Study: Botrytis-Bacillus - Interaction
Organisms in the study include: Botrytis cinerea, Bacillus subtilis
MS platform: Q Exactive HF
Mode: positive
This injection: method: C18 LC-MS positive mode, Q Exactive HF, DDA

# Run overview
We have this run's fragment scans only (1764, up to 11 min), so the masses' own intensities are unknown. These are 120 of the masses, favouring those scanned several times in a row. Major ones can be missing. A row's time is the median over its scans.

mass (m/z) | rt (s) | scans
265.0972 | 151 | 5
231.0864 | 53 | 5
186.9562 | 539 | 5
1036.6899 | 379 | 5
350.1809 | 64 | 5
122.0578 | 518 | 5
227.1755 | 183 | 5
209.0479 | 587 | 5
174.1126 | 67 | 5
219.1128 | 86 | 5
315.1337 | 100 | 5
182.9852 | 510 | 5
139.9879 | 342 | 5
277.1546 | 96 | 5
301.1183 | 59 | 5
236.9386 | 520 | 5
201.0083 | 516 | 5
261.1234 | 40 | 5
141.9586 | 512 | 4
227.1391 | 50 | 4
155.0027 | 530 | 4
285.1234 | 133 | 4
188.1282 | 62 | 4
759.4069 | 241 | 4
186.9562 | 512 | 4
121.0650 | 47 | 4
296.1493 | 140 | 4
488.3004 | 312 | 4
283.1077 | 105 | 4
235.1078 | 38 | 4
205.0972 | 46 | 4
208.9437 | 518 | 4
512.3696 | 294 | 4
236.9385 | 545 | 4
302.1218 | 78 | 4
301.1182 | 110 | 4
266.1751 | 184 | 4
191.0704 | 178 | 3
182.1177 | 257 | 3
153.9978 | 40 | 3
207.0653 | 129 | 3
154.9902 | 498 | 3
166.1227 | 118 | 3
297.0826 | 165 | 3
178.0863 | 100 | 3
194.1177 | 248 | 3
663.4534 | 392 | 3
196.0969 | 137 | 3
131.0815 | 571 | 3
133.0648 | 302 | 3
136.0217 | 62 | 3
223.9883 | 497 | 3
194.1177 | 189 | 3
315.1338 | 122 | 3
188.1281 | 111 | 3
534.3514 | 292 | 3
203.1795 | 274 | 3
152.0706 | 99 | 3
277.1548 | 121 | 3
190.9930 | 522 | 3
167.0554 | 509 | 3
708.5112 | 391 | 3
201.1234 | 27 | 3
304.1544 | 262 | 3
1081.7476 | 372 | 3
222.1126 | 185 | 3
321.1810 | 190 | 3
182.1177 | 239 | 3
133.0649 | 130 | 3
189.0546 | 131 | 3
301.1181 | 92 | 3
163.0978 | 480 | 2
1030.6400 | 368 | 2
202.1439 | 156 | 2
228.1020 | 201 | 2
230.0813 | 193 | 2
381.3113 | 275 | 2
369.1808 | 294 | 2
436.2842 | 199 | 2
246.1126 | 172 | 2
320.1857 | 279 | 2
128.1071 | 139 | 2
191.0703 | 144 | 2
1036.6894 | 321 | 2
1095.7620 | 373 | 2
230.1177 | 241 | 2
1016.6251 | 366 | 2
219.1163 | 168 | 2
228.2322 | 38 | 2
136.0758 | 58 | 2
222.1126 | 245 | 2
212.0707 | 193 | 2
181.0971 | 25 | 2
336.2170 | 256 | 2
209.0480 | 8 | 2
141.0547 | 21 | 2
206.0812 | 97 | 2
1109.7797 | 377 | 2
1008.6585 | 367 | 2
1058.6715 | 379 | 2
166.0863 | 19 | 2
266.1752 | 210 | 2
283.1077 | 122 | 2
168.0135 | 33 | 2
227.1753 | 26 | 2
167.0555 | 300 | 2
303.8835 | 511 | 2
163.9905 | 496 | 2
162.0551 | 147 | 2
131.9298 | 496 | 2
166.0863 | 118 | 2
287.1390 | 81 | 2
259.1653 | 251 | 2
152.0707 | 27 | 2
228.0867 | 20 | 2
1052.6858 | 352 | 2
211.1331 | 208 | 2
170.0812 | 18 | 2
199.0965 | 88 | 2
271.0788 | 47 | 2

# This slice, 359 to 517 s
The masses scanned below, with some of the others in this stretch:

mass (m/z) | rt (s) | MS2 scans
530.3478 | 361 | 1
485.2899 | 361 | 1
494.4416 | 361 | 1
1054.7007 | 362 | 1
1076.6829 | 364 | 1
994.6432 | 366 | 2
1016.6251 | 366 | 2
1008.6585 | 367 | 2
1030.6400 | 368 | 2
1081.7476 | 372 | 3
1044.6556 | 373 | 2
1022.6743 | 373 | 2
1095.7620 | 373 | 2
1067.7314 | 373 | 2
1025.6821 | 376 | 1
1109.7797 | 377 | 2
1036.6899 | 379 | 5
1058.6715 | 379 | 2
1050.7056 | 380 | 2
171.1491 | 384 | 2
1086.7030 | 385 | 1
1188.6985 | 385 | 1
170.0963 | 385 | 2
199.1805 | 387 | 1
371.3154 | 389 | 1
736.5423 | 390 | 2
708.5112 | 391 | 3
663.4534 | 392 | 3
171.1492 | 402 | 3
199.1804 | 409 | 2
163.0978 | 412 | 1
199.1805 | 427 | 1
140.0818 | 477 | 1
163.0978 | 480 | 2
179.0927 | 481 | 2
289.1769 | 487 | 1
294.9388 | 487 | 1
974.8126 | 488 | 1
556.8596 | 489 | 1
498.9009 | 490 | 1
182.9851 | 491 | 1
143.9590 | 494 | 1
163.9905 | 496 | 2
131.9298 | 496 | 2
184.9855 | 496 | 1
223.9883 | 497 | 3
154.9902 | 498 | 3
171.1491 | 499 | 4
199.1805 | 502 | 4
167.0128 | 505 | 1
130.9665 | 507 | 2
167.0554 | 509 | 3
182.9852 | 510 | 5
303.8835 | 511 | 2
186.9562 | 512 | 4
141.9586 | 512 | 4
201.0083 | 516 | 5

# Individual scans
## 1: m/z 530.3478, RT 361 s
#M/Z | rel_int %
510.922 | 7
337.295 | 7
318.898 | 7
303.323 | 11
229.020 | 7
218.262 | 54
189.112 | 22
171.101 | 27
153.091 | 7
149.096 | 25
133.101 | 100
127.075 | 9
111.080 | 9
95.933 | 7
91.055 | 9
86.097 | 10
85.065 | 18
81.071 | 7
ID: C31H48NO6+; most likely C31H44O6 as [M+NH4]+. No structure assigned.
Fragment ions: 189.112 = C9H17O4+; 171.101 = C9H15O3+; 153.091 = C9H13O2+; 149.096 = C10H13O+; 133.101 = C10H13+; 127.075 = C7H11O2+; 111.080 = C7H11O+; 91.055 = C7H7+; 85.065 = C5H9O+; 81.071 = C6H9+

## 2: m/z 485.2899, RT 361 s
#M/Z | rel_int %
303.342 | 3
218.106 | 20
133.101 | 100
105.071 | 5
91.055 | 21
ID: Likely CCCc1ccc(C2OC(C(O)CO)C3OC(c4ccc(CCC)cc4)OC(CCC)C3O2)cc1 (C29H40O6, [M+H]+).
Candidates for C29H40O6 [M+H]+, with the chance of each: CCCc1ccc(C2OC(C(O)CO)C3OC(c4ccc(CCC)cc4)OC(CCC)C3O2)cc1, p=0.85; none of these, p=0.15
Fragment ions: 133.101 = C10H13+; 105.071 = C8H9+; 91.055 = C7H7+ benzyl/tropylium

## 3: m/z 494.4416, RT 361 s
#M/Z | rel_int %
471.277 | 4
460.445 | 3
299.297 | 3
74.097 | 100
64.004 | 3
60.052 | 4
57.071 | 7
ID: By mass alone: 74.097 C4H12N+, 57.071 C4H9+. Formula: undetermined. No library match.

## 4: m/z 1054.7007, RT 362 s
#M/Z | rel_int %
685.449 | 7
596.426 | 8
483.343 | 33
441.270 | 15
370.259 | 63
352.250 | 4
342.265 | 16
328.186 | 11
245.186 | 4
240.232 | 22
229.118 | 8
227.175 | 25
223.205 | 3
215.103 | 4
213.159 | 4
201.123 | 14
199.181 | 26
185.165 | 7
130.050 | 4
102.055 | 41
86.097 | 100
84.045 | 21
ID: Tentatively CCC(C)CCCCCCCCC(O)CC(=O)NC(CCC(=O)O)C(=O)NC(CC(C)C)C(=O)NC(CC(C)C)C(=O)NC(C(=O)NC(CC(=O)O)C(=O)NC(CC(C)C)C(=O)NC(CC(C)C)C(=O)O)C(C)C or a related isomer (C53H95N7O14, [M+H]+).
Candidates for C53H95N7O14 [M+H]+, with the chance of each: CCC(C)CCCCCCCCC(O)CC(=O)NC(CCC(=O)O)C(=O)NC(CC(C)C)C(=O)NC(CC(C)C)C(=O)NC(C(=O)NC(CC(=O)O)C(=O)NC(CC(C)C)C(=O)NC(CC(C)C)C(=O)O)C(C)C, p=0.19; CC(C)CCCCCCCCCC(O)CC(=O)NC(CCC(=O)O)C(=O)NC(CC(C)C)C(=O)NC(CC(C)C)C(=O)NC(C(=O)NC(CC(=O)O)C(=O)NC(CC(C)C)C(=O)NC(CC(C)C)C(=O)O)C(C)C, p=0.12; Gageostatin B, CCC(C)CC(C)CCCCCC(O)CC(=O)NC(CCC(=O)O)C(=O)NC(CC(C)C)C(=O)NC(CC(C)C)C(=O)NC(C(=O)NC(CC(=O)O)C(=O)NC(CC(C)C)C(=O)NC(CC(C)C)C(=O)O)C(C)C, p=0.05; none of these, p=0.64
Fragment ions: 483.343 = C26H47N2O6+; 370.259 = C20H36NO5+; 328.186 = C15H26N3O5+; 240.232 = C15H30NO+; 229.118 = C10H17N2O4+; 227.175 = C12H23N2O2+; 201.123 = C9H17N2O3+; 199.181 = C11H23N2O+; 185.165 = C10H21N2O+; 102.055 = C4H8NO2+; 86.097 = C5H12N+; 84.045 = C4H6NO+

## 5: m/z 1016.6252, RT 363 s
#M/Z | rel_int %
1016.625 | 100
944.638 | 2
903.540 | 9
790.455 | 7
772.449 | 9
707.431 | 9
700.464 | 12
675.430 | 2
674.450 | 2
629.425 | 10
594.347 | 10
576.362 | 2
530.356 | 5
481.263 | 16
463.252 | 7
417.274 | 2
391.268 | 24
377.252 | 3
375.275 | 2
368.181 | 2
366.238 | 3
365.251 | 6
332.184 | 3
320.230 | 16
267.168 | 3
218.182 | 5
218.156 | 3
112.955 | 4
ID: Tentatively Lipopeptide NO, CC(C)CCCCCCC1CC(=O)NC(CCC(=O)O)C(=O)NC(CC(C)C)C(=O)NC(CC(C)C)C(=O)NC(C(C)C)C(=O)NC(CC(=O)O)C(=O)NC(CC(C)C)C(=O)NC(CC(C)C)C(=O)O1 or a related isomer (C50H87N7O13, [M+Na]+).
Candidates for C50H87N7O13 [M+Na]+, with the chance of each: Lipopeptide NO, CC(C)CCCCCCC1CC(=O)NC(CCC(=O)O)C(=O)NC(CC(C)C)C(=O)NC(CC(C)C)C(=O)NC(C(C)C)C(=O)NC(CC(=O)O)C(=O)NC(CC(C)C)C(=O)NC(CC(C)C)C(=O)O1, p=0.16; CCCCCCCCCC1CC(=O)NC(CCC(=O)O)C(=O)NC(CC(C)C)C(=O)NC(CC(C)C)C(=O)NC(C(C)C)C(=O)NC(CC(=O)O)C(=O)NC(CC(C)C)C(=O)NC(CC(C)C)C(=O)O1, p=0.09; CCC(C)C1NC(=O)C(CC(C)C)NC(=O)C(CC(=O)O)NC(=O)C(C(C)C)NC(=O)C(CC(C)C)NC(=O)C(CC(C)C)NC(=O)C(CCC(=O)O)NC(=O)CC(CCCCCCC(C)C)OC1=O (in silico), p=0.03; none of these, p=0.72
Fragment ions: 1016.625 = C50H87N7NaO13+ (precursor); 903.540 = C44H76N6NaO12+ (loss of C6H11NO); 365.251 = C14H33N6O5+; 267.168 = C12H24N2NaO3+

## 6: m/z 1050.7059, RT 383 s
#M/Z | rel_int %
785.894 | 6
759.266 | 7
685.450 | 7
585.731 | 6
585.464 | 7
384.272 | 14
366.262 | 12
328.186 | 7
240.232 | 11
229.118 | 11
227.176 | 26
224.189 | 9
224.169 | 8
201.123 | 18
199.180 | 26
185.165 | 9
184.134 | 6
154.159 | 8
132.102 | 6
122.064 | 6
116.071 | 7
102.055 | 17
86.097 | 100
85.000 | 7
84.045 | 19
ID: C54H96N7O13+; most likely C54H95N7O13 as [M+H]+. No structure assigned.
Candidates for C54H95N7O13 [M+H]+, with the chance of each: Surfactin D, CC(C)CCCCCCCCCCC1CC(=O)NC(CCC(=O)O)C(=O)NC(CC(C)C)C(=O)NC(CC(C)C)C(=O)NC(C(C)C)C(=O)NC(CC(=O)O)C(=O)NC(CC(C)C)C(=O)NC(CC(C)C)C(=O)O1, p=0.15; CCCCCCCCCCCCCC1CC(=O)NC(CCC(=O)O)C(=O)NC(CC(C)C)C(=O)NC(CC(C)C)C(=O)NC(C(C)C)C(=O)NC(CC(=O)O)C(=O)NC(CC(C)C)C(=O)NC(CC(C)C)C(=O)O1 (in silico), p=0.14; CCC(C)C1NC(=O)C(CC(C)C)NC(=O)C(CC(=O)O)NC(=O)C(C(C)C)NC(=O)C(CC(C)C)NC(=O)C(CC(C)C)NC(=O)C(CCC(=O)O)NC(=O)CC(CCCCCCCCCCC(C)C)OC1=O (in silico), p=0.04; none of these, p=0.67
Fragment ions: 585.464 = C36H61N2O4+; 240.232 = C15H30NO+; 229.118 = C10H17N2O4+; 227.176 = C12H23N2O2+; 199.180 = C11H23N2O+; 185.165 = C10H21N2O+; 184.134 = C10H18NO2+; 154.159 = C10H20N+; 132.102 = C6H14NO2+; 116.071 = C5H10NO2+; 102.055 = C4H8NO2+; 86.097 = C5H12N+; 84.045 = C4H6NO+

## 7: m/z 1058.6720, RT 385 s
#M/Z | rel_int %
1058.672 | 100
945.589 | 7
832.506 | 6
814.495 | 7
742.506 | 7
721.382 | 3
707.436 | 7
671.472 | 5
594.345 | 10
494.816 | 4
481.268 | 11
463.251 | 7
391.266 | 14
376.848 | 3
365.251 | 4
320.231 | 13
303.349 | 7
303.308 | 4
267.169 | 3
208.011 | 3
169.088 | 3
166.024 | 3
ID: Composition C53H93N7NaO13+; not identified further.
Fragment ions: 1058.672 = C53H93N7NaO13+ (precursor); 721.382 = C38H57O13+; 365.251 = C14H33N6O5+; 267.169 = C12H24N2NaO3+; 169.088 = C12H11N+•

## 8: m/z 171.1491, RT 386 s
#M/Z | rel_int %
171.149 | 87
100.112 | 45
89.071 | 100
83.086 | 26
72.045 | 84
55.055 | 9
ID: C9H19N2O+; most likely C9H18N2O as [M+H]+. No structure assigned.
Fragment ions: 171.149 = C9H19N2O+ (precursor); 100.112 = C6H14N+ (loss of C3H5NO); 89.071 = C3H9N2O+ (loss of C6H10); 83.086 = C6H11+ (loss of C3H8N2O); 72.045 = C3H6NO+ (loss of C6H13N); 55.055 = C4H7+ (loss of C5H12N2O)

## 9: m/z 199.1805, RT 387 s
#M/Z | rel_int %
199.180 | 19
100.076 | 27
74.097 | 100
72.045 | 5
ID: Composition C11H23N2O+; not identified further. Possibly formed in the source.
Fragment ions: 199.180 = C11H23N2O+ (precursor); 100.076 = C5H10NO+ (loss of C6H13N); 74.097 = C4H12N+ (loss of C7H11NO); 72.045 = C3H6NO+ (loss of C8H17N)

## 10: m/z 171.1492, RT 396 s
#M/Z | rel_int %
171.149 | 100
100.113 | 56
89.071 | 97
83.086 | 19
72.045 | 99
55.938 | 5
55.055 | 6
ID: C9H19N2O+; most likely C9H18N2O as [M+H]+. No structure assigned.
Fragment ions: 171.149 = C9H19N2O+ (precursor); 100.113 = C6H14N+ (loss of C3H5NO); 89.071 = C3H9N2O+ (loss of C6H10); 83.086 = C6H11+ (loss of C3H8N2O); 72.045 = C3H6NO+ (loss of C6H13N); 55.055 = C4H7+ (loss of C5H12N2O)

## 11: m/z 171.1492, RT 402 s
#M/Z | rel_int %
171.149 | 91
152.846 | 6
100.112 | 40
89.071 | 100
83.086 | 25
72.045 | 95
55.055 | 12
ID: C9H19N2O+; most likely C9H18N2O as [M+H]+. No structure assigned.
Fragment ions: 171.149 = C9H19N2O+ (precursor); 100.112 = C6H14N+ (loss of C3H5NO); 89.071 = C3H9N2O+ (loss of C6H10); 83.086 = C6H11+ (loss of C3H8N2O); 72.045 = C3H6NO+ (loss of C6H13N); 55.055 = C4H7+ (loss of C5H12N2O)

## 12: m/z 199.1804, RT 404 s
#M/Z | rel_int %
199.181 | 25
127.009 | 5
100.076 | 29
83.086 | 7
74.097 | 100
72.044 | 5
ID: C11H23N2O+; most likely C11H22N2O as [M+H]+. No structure assigned.
Candidates for C11H22N2O [M+H]+, with the chance of each: 3-cyclohexyl-1,1-diethylurea, CCN(CC)C(=O)NC1CCCCC1, p=0.20; none of these, p=0.80
Fragment ions: 199.181 = C11H23N2O+ (precursor); 100.076 = C5H10NO+ (loss of C6H13N); 83.086 = C6H11+ (loss of C5H12N2O); 74.097 = C4H12N+ (loss of C7H11NO); 72.044 = C3H6NO+ (loss of C8H17N)

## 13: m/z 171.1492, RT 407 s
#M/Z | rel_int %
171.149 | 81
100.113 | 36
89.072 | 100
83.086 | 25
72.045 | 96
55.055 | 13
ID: C9H19N2O+; most likely C9H18N2O as [M+H]+. No structure assigned.
Candidates for C9H18N2O [M+H]+, with the chance of each: 3-Cyclohexyl-1,1-dimethylurea, CN(C)C(=O)NC1CCCCC1, p=0.40; none of these, p=0.60
Fragment ions: 171.149 = C9H19N2O+ (precursor); 100.113 = C6H14N+ (loss of C3H5NO); 89.072 = C3H9N2O+ (loss of C6H10); 83.086 = C6H11+ (loss of C3H8N2O); 72.045 = C3H6NO+ (loss of C6H13N); 55.055 = C4H7+ (loss of C5H12N2O)

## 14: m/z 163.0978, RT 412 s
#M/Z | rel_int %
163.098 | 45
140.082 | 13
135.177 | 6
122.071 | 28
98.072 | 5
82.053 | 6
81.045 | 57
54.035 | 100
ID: Composition C8H11N4+; not identified further.
Fragment ions: 163.098 = C8H11N4+ (precursor); 122.071 = C6H8N3+ (loss of C2H3N); 98.072 = C4H8N3+ (loss of C4H3N); 81.045 = C4H5N2+ (loss of C4H6N2); 54.035 = C3H4N+ (loss of C5H7N3)

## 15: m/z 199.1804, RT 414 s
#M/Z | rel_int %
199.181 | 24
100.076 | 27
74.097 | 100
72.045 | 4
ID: C11H23N2O+; most likely C11H22N2O as [M+H]+. No structure assigned.
Candidates for C11H22N2O [M+H]+, with the chance of each: 3-cyclohexyl-1,1-diethylurea, CCN(CC)C(=O)NC1CCCCC1, p=0.20; none of these, p=0.80
Fragment ions: 199.181 = C11H23N2O+ (precursor); 100.076 = C5H10NO+ (loss of C6H13N); 74.097 = C4H12N+ (loss of C7H11NO); 72.045 = C3H6NO+ (loss of C8H17N)

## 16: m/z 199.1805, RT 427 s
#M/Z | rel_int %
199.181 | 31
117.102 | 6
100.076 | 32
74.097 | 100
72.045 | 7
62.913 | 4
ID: C11H23N2O+; most likely C11H22N2O as [M+H]+. No structure assigned. Likely class: Organic carbonic acids and derivatives.
Candidates for C11H22N2O [M+H]+, with the chance of each: 3-cyclohexyl-1,1-diethylurea, CCN(CC)C(=O)NC1CCCCC1, p=0.20; none of these, p=0.80
Fragment ions: 199.181 = C11H23N2O+ (precursor); 117.102 = C5H13N2O+ (loss of C6H10); 100.076 = C5H10NO+ (loss of C6H13N); 74.097 = C4H12N+ (loss of C7H11NO); 72.045 = C3H6NO+ (loss of C8H17N)

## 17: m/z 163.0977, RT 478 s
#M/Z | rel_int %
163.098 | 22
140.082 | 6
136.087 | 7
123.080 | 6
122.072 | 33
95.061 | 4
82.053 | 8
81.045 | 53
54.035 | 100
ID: Composition C8H11N4+; not identified further.
Fragment ions: 163.098 = C8H11N4+ (precursor); 136.087 = C7H10N3+ (loss of HCN); 122.072 = C6H8N3+ (loss of C2H3N); 95.061 = C5H7N2+ (loss of C3H4N2); 81.045 = C4H5N2+ (loss of C4H6N2); 54.035 = C3H4N+ (loss of C5H7N3)

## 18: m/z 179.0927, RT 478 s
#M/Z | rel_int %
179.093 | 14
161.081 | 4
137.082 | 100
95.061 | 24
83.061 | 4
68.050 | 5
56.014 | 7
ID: Composition C8H11N4O+; not identified further.
Fragment ions: 179.093 = C8H11N4O+ (precursor); 137.082 = C6H9N4+ (loss of C2H2O); 95.061 = C5H7N2+ (loss of C3H4N2O); 68.050 = C4H6N+ (loss of C4H5N3O); 56.014 = C2H2NO+ (loss of C6H9N3)

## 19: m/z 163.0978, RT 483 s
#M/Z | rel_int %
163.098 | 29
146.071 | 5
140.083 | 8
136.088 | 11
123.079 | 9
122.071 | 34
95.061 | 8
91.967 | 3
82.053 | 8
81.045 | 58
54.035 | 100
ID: Composition C8H11N4+; not identified further.
Fragment ions: 163.098 = C8H11N4+ (precursor); 136.088 = C7H10N3+ (loss of HCN); 122.071 = C6H8N3+ (loss of C2H3N); 95.061 = C5H7N2+ (loss of C3H4N2); 81.045 = C4H5N2+ (loss of C4H6N2); 54.035 = C3H4N+ (loss of C5H7N3)

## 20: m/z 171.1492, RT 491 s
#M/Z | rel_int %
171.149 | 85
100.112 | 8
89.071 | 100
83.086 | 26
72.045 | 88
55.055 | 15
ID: C9H19N2O+; most likely C9H18N2O as [M+H]+. No structure assigned.
Candidates for C9H18N2O [M+H]+, with the chance of each: 3-Cyclohexyl-1,1-dimethylurea, CN(C)C(=O)NC1CCCCC1, p=0.28; none of these, p=0.72
Fragment ions: 171.149 = C9H19N2O+ (precursor); 100.112 = C6H14N+ (loss of C3H5NO); 89.071 = C3H9N2O+ (loss of C6H10); 83.086 = C6H11+ (loss of C3H8N2O); 72.045 = C3H6NO+ (loss of C6H13N); 55.055 = C4H7+ (loss of C5H12N2O)

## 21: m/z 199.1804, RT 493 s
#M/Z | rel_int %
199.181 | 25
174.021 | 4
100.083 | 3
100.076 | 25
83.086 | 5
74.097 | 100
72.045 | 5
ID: C11H23N2O+; most likely C11H22N2O as [M+H]+. No structure assigned.
Candidates for C11H22N2O [M+H]+, with the chance of each: 3-cyclohexyl-1,1-diethylurea, CCN(CC)C(=O)NC1CCCCC1, p=0.20; none of these, p=0.80
Fragment ions: 199.181 = C11H23N2O+ (precursor); 100.076 = C5H10NO+ (loss of C6H13N); 83.086 = C6H11+ (loss of C5H12N2O); 74.097 = C4H12N+ (loss of C7H11NO); 72.045 = C3H6NO+ (loss of C8H17N)

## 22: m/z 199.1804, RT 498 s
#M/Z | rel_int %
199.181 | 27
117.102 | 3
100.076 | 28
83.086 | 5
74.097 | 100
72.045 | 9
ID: C11H23N2O+; most likely C11H22N2O as [M+H]+. No structure assigned.
Candidates for C11H22N2O [M+H]+, with the chance of each: 3-cyclohexyl-1,1-diethylurea, CCN(CC)C(=O)NC1CCCCC1, p=0.20; none of these, p=0.80
Fragment ions: 199.181 = C11H23N2O+ (precursor); 100.076 = C5H10NO+ (loss of C6H13N); 83.086 = C6H11+ (loss of C5H12N2O); 74.097 = C4H12N+ (loss of C7H11NO); 72.045 = C3H6NO+ (loss of C8H17N)

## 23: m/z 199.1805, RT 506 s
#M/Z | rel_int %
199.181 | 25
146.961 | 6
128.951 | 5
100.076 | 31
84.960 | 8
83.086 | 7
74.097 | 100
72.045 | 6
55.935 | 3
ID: C11H23N2O+; most likely C11H22N2O as [M+H]+. No structure assigned.
Candidates for C11H22N2O [M+H]+, with the chance of each: 3-cyclohexyl-1,1-diethylurea, CCN(CC)C(=O)NC1CCCCC1, p=0.20; none of these, p=0.80
Fragment ions: 199.181 = C11H23N2O+ (precursor); 100.076 = C5H10NO+ (loss of C6H13N); 83.086 = C6H11+ (loss of C5H12N2O); 74.097 = C4H12N+ (loss of C7H11NO); 72.045 = C3H6NO+ (loss of C8H17N)

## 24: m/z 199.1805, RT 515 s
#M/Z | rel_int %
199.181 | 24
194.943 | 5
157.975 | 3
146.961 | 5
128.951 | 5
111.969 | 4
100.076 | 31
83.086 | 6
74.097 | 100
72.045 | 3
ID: C11H23N2O+; most likely C11H22N2O as [M+H]+. No structure assigned.
Candidates for C11H22N2O [M+H]+, with the chance of each: 3-cyclohexyl-1,1-diethylurea, CCN(CC)C(=O)NC1CCCCC1, p=0.45; none of these, p=0.55
Fragment ions: 199.181 = C11H23N2O+ (precursor); 100.076 = C5H10NO+ (loss of C6H13N); 83.086 = C6H11+ (loss of C5H12N2O); 74.097 = C4H12N+ (loss of C7H11NO)

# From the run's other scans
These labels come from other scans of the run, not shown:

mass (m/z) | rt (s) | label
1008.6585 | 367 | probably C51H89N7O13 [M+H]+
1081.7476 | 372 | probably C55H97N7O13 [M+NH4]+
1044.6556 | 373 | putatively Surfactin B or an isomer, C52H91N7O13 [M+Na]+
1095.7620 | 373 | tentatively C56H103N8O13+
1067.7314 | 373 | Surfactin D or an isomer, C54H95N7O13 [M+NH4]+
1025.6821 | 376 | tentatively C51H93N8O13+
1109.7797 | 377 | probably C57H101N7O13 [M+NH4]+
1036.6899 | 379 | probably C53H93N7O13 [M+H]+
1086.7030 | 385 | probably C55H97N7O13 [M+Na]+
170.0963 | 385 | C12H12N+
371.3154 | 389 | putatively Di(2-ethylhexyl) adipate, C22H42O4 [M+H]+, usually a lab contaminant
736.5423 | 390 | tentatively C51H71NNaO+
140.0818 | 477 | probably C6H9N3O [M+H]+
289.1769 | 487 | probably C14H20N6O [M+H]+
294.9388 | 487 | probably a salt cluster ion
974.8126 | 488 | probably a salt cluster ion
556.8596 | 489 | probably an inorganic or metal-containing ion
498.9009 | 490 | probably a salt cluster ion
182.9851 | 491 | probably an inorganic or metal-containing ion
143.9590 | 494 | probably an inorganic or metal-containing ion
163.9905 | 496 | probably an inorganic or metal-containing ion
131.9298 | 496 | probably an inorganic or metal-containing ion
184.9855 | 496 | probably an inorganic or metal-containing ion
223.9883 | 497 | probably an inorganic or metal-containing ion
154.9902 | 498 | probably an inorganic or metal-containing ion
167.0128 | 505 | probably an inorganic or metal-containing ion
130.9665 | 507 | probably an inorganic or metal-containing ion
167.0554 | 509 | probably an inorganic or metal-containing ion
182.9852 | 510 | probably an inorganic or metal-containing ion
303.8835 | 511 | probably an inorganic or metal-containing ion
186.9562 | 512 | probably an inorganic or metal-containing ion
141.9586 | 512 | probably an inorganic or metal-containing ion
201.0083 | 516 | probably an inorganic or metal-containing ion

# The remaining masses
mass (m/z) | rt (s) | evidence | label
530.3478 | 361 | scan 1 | probably C31H44O6 [M+NH4]+
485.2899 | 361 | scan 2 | likely CCCc1ccc(C2OC(C(O)CO)C3OC(c4ccc(CCC)cc4)OC(CCC)C3O2)cc1, C29H40O6 [M+H]+
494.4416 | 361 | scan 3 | unknown
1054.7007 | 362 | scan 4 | tentatively CCC(C)CCCCCCCCC(O)CC(=O)NC(CCC(=O)O)C(=O)NC(CC(C)C)C(=O)NC(CC(C)C)C(=O)NC(C(=O)NC(CC(=O)O)C(=O)NC(CC(C)C)C(=O)NC(CC(C)C)C(=O)O)C(C)C or an isomer, C53H95N7O14 [M+H]+
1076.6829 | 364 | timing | probably [M+Na]+ of the molecule that gives 1054.7007 (C53H95N7O14)
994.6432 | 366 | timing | probably [M+H]+ of the molecule that gives 1016.6251 (tentatively Lipopeptide NO or an isomer)
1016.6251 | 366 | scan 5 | tentatively Lipopeptide NO or an isomer, C50H87N7O13 [M+Na]+
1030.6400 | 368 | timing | probably [M+Na]+ of the molecule that gives 1008.6585 (C51H89N7O13)
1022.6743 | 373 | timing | probably [M+H]+ of the molecule that gives 1044.6556 (putatively Surfactin B or an isomer)
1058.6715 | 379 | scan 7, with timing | probably [M+Na]+ of the molecule that gives 1036.6899 (C53H93N7O13)
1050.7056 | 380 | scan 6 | probably C54H95N7O13 [M+H]+
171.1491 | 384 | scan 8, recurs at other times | probably C9H18N2O [M+H]+ (perhaps background, or a peak's tail)
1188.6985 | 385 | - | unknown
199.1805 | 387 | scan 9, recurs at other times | C11H23N2O+ (perhaps background, or a peak's tail)
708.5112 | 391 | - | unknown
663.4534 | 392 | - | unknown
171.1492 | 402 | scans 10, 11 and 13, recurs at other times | probably C9H18N2O [M+H]+ (perhaps background, or a peak's tail)
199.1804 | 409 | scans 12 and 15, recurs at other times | probably C11H22N2O [M+H]+ (perhaps background, or a peak's tail)
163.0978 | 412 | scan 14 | C8H11N4+
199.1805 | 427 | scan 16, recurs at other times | probably C11H22N2O [M+H]+ (perhaps background, or a peak's tail)
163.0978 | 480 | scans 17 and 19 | C8H11N4+
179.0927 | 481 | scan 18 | C8H11N4O+
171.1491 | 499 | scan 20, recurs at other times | probably C9H18N2O [M+H]+ (perhaps background, or a peak's tail)
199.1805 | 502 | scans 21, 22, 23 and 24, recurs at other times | probably C11H22N2O [M+H]+ (perhaps background, or a peak's tail)

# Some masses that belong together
- At 362 s, 2 masses probably come from one molecule, tentatively CCC(C)CCCCCCCCC(O)CC(=O)NC(CCC(=O)O)C(=O)NC(CC(C)C)C(=O)NC(CC(C)C)C(=O)NC(C(=O)NC(CC(=O)O)C(=O)NC(CC(C)C)C(=O)NC(CC(C)C)C(=O)O)C(C)C or an isomer (C53H95N7O14): 1054.7007 [M+H]+ and 1076.6829 [M+Na]+.
- At 366 s, 2 masses probably come from one molecule, tentatively Lipopeptide NO or an isomer (C50H87N7O13): 1016.6251 [M+Na]+ and 994.6432 [M+H]+.
- At 367 s, 2 masses probably come from one molecule, C51H89N7O13: 1008.6585 [M+H]+ and 1030.6400 [M+Na]+.
- At 373 s, 2 masses probably come from one molecule, putatively Surfactin B or an isomer (C52H91N7O13): 1044.6556 [M+Na]+ and 1022.6743 [M+H]+.
- At 379 s, 2 masses probably come from one molecule, C53H93N7O13: 1036.6899 [M+H]+ and 1058.6715 [M+Na]+.